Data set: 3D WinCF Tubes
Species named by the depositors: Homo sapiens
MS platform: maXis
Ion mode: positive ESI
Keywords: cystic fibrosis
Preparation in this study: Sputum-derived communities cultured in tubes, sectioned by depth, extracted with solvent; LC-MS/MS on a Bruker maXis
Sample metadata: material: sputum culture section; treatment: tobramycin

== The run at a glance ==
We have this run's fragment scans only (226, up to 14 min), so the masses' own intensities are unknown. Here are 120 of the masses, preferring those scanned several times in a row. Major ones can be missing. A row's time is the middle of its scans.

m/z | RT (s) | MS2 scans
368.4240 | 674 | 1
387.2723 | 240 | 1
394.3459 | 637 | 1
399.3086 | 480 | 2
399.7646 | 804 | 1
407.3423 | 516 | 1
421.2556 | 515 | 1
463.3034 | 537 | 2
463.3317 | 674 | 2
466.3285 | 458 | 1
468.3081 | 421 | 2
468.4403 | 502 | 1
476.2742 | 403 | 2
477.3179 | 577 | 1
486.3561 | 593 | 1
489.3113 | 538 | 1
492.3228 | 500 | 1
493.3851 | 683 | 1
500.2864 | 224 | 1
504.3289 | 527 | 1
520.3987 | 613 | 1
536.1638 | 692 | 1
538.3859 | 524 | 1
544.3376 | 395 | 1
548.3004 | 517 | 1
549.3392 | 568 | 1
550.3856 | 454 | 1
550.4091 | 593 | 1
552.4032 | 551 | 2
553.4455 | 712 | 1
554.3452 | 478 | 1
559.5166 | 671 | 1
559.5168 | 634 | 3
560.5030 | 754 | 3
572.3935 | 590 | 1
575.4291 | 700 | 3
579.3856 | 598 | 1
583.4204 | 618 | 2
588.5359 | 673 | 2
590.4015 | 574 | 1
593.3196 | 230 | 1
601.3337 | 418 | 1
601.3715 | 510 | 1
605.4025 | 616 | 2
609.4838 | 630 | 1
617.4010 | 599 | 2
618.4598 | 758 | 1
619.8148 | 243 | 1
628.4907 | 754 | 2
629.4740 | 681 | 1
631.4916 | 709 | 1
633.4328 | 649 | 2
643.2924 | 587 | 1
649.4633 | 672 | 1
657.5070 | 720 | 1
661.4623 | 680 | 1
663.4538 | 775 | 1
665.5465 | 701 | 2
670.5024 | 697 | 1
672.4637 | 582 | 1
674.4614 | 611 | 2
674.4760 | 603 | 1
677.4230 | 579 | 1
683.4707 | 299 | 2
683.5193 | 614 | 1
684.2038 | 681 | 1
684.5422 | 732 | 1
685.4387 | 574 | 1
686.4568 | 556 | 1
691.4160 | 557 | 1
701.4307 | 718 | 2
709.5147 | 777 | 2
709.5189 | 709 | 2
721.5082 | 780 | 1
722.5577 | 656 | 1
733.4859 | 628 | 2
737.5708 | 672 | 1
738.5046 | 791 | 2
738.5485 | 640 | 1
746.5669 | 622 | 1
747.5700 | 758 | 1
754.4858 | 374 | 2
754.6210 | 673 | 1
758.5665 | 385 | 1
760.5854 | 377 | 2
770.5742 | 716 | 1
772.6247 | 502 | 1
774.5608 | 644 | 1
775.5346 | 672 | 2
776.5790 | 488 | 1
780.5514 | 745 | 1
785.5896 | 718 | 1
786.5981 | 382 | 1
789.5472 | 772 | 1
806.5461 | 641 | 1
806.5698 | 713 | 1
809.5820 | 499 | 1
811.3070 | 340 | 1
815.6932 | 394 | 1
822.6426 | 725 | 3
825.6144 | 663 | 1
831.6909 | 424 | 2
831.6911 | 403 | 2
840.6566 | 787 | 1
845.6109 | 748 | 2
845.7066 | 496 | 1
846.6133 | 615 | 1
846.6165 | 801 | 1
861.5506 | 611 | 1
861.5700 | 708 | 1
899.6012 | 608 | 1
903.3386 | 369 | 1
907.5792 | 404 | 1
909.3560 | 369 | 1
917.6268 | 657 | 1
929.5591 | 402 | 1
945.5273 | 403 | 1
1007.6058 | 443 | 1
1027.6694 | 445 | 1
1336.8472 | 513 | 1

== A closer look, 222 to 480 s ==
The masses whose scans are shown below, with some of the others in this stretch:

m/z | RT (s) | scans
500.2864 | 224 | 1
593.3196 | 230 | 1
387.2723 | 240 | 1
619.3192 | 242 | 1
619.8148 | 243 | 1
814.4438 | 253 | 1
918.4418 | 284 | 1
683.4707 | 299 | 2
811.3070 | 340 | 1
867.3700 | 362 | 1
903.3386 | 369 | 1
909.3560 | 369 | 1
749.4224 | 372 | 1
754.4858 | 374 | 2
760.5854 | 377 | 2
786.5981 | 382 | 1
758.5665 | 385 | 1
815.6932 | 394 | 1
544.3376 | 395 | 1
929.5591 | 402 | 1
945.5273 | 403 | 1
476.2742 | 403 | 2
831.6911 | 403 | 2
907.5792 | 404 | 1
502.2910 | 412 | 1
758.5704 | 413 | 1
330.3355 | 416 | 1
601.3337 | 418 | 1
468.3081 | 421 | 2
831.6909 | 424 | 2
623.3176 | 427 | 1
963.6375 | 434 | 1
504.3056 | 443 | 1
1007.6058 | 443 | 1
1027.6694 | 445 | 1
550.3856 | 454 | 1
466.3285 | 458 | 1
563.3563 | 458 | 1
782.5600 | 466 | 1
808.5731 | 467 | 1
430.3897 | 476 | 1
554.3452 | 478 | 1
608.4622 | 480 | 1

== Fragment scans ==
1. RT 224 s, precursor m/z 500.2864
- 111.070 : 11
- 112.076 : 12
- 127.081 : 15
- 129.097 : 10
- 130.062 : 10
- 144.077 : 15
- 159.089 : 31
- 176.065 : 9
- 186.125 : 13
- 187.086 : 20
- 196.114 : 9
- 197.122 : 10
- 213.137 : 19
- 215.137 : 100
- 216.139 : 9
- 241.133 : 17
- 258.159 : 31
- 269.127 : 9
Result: Best ion formula, uncertain: C26H38N5O5+. Estimated probability 0.57.
Ranked candidates for C26H37N5O5 [M+H]+: CC(C)C(NC(=O)C1CCCN1C(=O)C(NC(=O)C(N)Cc1c[nH]c2ccccc12)C(C)C)C(=O)O (in silico): 10% | something else: 90%

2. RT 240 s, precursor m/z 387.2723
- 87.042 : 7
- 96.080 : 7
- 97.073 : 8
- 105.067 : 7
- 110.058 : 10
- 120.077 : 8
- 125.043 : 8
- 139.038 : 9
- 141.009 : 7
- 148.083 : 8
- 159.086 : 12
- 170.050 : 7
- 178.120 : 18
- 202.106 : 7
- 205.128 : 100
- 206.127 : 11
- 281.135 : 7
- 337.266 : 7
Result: Composition C20H36N4NaO2+; not identified further. This scan alone may not settle the call. Some main peaks are unassigned, so the spectrum may be mixed.

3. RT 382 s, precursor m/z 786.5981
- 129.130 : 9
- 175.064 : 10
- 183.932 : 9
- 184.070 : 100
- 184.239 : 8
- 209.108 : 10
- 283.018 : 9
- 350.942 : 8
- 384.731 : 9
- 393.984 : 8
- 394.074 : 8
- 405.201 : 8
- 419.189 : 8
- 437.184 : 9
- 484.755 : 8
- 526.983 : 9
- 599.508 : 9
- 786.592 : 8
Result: Composition C44H85NO8P+; not identified further.

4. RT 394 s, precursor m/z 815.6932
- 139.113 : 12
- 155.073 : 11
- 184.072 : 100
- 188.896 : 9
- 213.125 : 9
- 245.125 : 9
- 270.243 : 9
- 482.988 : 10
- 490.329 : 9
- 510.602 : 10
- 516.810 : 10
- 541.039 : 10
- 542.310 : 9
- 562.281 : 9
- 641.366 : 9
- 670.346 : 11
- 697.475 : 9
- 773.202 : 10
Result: Tentatively the lipid SM 42:1;O2 (C47H95N2O6P, [M+H]+). This scan alone may not settle the call. Estimated probability 0.68.

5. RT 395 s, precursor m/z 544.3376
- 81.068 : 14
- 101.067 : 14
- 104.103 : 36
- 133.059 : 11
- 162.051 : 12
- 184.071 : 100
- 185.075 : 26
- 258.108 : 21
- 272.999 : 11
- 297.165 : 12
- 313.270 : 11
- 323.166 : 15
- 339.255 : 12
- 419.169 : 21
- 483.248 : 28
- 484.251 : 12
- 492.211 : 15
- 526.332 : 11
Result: Best ion formula, uncertain: C28H51NO7P+.

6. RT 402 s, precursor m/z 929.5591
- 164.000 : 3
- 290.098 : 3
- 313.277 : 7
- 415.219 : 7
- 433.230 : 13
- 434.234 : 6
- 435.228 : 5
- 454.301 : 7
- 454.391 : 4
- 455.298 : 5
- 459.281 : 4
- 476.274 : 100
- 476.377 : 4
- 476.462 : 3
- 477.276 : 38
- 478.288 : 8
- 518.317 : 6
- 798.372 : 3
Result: Best ion formula, uncertain: C42H88N2NaO14P2+. Estimated probability 0.60.

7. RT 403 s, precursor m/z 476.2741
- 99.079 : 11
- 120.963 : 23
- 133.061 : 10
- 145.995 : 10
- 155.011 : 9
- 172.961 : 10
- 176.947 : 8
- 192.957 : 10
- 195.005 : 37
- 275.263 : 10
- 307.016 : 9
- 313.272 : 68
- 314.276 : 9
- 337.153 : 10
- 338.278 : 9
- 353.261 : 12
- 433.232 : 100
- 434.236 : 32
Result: Tentatively the lipid LPE 16:0 (C21H44NO7P, [M+Na]+). Estimated probability 0.62.

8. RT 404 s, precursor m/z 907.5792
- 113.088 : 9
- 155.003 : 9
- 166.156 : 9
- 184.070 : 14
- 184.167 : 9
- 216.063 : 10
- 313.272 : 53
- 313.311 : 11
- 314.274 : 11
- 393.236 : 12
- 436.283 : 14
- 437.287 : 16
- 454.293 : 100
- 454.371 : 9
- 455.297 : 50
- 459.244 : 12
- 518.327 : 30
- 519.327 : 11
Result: Elutes with scan 7, and together they fit one molecule, C21H44NO7P, as [M+Na]+ there and [2M+H]+ here. The ion is then C42H89N2O14P2+.

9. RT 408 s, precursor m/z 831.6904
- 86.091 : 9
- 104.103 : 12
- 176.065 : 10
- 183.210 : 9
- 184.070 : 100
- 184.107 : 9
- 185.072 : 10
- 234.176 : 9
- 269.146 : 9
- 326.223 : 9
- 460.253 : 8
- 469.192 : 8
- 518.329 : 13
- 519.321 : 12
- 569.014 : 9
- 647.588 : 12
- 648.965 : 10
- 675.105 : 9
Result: Best ion formula, uncertain: C47H96N2O7P+.

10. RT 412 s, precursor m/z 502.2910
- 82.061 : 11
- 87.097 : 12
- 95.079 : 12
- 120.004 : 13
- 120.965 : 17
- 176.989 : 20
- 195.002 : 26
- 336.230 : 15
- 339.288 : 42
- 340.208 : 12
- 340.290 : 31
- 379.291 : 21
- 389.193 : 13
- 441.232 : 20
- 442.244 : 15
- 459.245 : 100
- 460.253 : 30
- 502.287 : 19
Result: Ion C23H46NNaO7P+, likely [M+Na]+ of C23H46NO7P; structure open. Estimated probability 0.94.

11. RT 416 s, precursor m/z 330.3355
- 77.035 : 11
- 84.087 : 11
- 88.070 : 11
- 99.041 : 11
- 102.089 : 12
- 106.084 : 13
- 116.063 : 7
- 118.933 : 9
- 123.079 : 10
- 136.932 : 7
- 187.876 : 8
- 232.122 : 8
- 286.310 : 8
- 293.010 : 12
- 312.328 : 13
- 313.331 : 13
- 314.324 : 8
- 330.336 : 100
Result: Best ion formula, uncertain: C20H44NO2+.

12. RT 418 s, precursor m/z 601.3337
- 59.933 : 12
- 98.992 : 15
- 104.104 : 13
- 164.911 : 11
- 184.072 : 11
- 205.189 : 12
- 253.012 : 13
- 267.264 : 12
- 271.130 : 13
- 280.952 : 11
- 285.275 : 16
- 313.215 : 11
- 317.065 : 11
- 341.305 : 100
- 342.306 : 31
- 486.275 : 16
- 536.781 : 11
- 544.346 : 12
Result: Tentatively the lipid LPI 18:0 (C27H53O12P, [M+H]+).

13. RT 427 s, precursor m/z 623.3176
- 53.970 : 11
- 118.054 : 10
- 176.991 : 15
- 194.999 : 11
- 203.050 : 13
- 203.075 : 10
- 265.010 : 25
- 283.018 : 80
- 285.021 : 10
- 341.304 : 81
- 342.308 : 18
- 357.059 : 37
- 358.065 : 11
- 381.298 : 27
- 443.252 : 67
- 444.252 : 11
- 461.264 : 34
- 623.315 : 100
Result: Tentatively the lipid LPI 18:0 (C27H53O12P, [M+Na]+). Estimated probability 0.65.

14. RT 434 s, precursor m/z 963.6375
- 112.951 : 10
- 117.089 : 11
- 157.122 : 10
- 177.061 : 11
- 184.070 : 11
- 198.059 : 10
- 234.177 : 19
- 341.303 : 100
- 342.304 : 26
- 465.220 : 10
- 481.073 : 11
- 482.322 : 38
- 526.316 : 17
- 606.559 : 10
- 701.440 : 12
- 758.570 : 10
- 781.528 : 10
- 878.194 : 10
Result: Best ion formula, uncertain: C46H97N2O14P2+. This scan alone may not settle the call. Estimated probability 0.73.

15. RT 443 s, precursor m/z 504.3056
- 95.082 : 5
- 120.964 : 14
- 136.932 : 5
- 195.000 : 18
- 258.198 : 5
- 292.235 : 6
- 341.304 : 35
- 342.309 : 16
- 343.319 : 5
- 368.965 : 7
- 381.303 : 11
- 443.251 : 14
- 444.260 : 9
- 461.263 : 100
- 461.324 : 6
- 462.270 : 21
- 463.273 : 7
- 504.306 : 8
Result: Tentatively the lipid LPE 18:0 (C23H48NO7P, [M+Na]+). Estimated probability 0.61.

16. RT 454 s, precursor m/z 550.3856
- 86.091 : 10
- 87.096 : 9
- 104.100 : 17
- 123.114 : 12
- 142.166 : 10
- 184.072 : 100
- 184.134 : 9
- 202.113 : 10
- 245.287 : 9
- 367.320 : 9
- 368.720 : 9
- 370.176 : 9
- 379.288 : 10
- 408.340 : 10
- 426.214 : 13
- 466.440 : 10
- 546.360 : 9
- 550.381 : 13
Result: Composition C28H57NO7P+; not identified further. Estimated probability 0.95.

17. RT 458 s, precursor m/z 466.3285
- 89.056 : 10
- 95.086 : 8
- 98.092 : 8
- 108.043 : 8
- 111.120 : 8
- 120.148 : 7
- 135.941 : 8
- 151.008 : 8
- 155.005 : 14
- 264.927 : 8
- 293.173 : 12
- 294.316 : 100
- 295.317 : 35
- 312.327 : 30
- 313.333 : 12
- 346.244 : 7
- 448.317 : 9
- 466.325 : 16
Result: Tentatively the lipid LPE O-18:1 (C23H48NO6P, [M+H]+). Estimated probability 0.64.

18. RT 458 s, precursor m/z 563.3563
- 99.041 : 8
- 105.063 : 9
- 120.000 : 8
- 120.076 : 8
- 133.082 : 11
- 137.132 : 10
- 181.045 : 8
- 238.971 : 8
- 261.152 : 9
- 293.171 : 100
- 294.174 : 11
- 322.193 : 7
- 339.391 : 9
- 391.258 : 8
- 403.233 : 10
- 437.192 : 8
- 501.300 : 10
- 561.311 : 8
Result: Composition C30H52NaO8+; not identified further. This scan alone may not settle the call. Estimated probability 0.94.

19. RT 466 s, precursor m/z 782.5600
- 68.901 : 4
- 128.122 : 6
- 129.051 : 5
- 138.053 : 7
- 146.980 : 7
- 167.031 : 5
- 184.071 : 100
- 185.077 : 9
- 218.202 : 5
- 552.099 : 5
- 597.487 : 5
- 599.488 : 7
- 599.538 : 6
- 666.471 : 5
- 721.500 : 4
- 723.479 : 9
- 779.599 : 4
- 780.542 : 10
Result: Best ion formula, uncertain: C42H82NNaO8P+. This scan alone may not settle the call. Estimated probability 0.67.

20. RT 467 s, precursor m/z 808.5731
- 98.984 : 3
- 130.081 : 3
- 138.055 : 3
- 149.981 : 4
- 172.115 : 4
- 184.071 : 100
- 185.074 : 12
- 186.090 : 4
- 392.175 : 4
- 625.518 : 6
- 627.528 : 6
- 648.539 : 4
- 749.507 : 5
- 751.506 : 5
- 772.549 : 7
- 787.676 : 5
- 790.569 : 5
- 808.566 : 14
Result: Best ion formula, uncertain: C42H83NO11P+. Estimated probability 0.57.
Ranked candidates for C42H82NO11P [M+H]+: CCCCCCCCCCCCCCCC(=O)OCC(COP(=O)([O-])OCC[N+](C)(C)C)OC(=O)CCCCCCCC1OOC(CCCCCCCC)O1: 45% | something else: 55%

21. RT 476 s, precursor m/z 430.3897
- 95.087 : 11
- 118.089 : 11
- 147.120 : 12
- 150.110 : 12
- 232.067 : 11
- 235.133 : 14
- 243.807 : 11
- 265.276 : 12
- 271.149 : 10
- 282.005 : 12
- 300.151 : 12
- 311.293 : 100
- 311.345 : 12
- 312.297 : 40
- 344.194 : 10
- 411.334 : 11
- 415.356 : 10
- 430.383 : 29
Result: Best ion formula, uncertain: C25H52NO4+. Some main peaks are unassigned, so the spectrum may be mixed.

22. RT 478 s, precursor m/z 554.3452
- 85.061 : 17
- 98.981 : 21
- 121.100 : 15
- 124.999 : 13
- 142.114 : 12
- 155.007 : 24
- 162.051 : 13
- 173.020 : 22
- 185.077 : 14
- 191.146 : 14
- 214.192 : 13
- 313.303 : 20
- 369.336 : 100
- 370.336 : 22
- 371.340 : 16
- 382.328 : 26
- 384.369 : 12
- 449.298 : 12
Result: Tentatively the lipid LPS 20:0 (C26H52NO9P, [M+H]+). Estimated probability 0.63.

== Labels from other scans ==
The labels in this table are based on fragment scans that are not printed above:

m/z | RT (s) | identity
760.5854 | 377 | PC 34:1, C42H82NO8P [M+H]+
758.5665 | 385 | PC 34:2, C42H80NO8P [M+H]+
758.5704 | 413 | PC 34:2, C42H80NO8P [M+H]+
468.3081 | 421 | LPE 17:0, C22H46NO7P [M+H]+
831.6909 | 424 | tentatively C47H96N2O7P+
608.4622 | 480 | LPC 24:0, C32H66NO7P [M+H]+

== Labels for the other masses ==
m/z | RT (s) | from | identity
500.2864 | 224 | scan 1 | tentatively C26H38N5O5+
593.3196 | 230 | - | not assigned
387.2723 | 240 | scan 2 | probably C20H36N4NaO2+ (the spectrum may be mixed)
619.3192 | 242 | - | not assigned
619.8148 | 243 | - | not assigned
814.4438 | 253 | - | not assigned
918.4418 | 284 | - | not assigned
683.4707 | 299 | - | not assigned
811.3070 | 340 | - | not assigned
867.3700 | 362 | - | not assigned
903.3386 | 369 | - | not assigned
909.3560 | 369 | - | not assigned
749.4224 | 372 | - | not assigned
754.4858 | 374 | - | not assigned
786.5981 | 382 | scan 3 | probably C44H85NO8P+
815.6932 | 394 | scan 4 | tentatively SM 42:1;O2, C47H95N2O6P [M+H]+
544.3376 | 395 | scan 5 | tentatively C28H51NO7P+
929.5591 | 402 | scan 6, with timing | probably [2M+Na]+ of the molecule that gives 476.2742 (tentatively LPE 16:0)
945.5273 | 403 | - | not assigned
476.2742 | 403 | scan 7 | tentatively LPE 16:0, C21H44NO7P [M+Na]+
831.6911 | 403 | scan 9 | tentatively C47H96N2O7P+
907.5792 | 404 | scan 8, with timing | probably [2M+H]+ of the molecule that gives 476.2742 (tentatively LPE 16:0)
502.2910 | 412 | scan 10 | probably C23H46NO7P [M+Na]+
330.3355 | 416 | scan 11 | tentatively C20H44NO2+
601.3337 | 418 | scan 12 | tentatively LPI 18:0, C27H53O12P [M+H]+
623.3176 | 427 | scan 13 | tentatively LPI 18:0, C27H53O12P [M+Na]+
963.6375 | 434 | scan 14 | tentatively C46H97N2O14P2+
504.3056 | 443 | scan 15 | tentatively LPE 18:0, C23H48NO7P [M+Na]+
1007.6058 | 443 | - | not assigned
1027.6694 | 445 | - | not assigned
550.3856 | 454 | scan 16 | C28H57NO7P+
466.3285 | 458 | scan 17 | tentatively LPE O-18:1, C23H48NO6P [M+H]+
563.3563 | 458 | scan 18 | probably C30H52NaO8+
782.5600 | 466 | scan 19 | tentatively C42H82NNaO8P+
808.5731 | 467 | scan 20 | tentatively C42H83NO11P+
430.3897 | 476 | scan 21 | tentatively C25H52NO4+ (the spectrum may be mixed)
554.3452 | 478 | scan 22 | tentatively LPS 20:0, C26H52NO9P [M+H]+

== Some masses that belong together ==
- At 403 s, 3 masses probably come from one molecule, tentatively LPE 16:0 (C21H44NO7P): 476.2742 [M+Na]+, 907.5792 [2M+H]+ and 929.5591 [2M+Na]+.